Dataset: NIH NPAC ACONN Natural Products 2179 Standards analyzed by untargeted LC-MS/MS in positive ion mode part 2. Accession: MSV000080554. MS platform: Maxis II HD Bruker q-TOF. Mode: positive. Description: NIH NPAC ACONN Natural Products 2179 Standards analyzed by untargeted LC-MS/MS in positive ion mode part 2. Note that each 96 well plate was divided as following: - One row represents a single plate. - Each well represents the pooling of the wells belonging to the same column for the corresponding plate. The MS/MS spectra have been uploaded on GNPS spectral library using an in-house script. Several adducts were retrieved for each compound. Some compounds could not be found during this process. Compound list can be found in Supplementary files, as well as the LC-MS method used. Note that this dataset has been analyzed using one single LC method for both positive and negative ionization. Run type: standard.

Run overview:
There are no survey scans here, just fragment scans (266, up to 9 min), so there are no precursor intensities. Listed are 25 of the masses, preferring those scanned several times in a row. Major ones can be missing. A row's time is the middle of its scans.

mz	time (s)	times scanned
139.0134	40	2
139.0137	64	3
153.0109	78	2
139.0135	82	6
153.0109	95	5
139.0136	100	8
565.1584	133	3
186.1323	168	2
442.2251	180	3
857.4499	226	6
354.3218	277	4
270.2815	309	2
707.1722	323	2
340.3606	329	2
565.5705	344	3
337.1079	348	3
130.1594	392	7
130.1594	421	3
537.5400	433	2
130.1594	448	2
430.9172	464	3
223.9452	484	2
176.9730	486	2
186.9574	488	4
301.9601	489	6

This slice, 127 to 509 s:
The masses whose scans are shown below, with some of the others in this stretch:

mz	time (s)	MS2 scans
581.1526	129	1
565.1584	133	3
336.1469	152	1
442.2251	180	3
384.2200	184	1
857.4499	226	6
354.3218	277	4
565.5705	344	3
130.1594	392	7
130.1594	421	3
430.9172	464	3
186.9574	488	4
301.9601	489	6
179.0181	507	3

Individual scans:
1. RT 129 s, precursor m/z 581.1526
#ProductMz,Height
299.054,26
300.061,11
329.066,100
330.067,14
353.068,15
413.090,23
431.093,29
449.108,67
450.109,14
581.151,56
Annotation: Composition C26H29O15+; not identified further. (p = 1.00) Likely class: Flavonoids.

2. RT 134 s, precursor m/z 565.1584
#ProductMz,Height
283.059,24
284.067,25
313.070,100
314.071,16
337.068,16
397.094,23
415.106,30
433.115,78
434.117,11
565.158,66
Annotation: Ion C26H29O14+, likely [M+H]+ of C26H28O14; structure open. (p = 0.96).
Possible structures for C26H28O14 [M+H]+ (probability):
34% O=c1cc(-c2ccc(O)cc2)oc2c(C3OC(CO)C(O)C(O)C3OC3OCC(O)C(O)C3O)c(O)cc(O)c12
13% Isovitexin 2''-O-arabinoside, O=c1cc(-c2ccc(O)cc2)oc2cc(O)c(C3OC(CO)C(O)C(O)C3OC3OCC(O)C(O)C3O)c(O)c12
53% other

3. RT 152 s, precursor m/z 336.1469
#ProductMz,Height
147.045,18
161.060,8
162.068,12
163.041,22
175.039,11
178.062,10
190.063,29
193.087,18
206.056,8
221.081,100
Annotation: Composition C17H22NO6+; not identified further. (p = 1.00) Likely class: Cinnamic acids and derivatives.

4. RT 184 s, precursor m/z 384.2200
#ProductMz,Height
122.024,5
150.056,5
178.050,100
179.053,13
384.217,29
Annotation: Ion C23H30NO4+, likely [M+H]+ of C23H29NO4; structure open. (p = 0.92). Likely class: Isoindoles and derivatives.
Possible structures for C23H29NO4 [M+H]+ (probability):
13% Chartarlactam E, CC1CCC2C(C)(C)C(=O)CCC2(C)C12Cc1c(O)cc3c(c1O2)CNC3=O
8% CC1CCC2C(C)(C)C(=O)CCC23Oc2c(cc(O)c4c2CNC4=O)CC13C
6% CC1CCC2C(C)(C)C3OC3CC23Oc2c(c(O)cc4c2CNC4=O)CC13C
73% other

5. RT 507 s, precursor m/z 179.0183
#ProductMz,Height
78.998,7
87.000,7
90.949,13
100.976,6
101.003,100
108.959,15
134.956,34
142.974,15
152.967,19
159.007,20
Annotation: Composition C4H12NaO2S2+; not identified further. Another ion of the same compound would help confirm this. (p = 0.95)

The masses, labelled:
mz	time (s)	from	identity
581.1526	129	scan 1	C26H29O15+
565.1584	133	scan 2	probably C26H28O14 [M+H]+
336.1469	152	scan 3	C17H22NO6+
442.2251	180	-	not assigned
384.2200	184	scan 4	probably C23H29NO4 [M+H]+
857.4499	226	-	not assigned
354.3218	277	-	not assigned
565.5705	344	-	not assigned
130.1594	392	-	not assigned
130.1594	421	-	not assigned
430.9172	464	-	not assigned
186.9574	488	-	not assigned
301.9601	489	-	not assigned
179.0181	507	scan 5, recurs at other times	probably C4H12NaO2S2+ (perhaps background, or a peak's tail)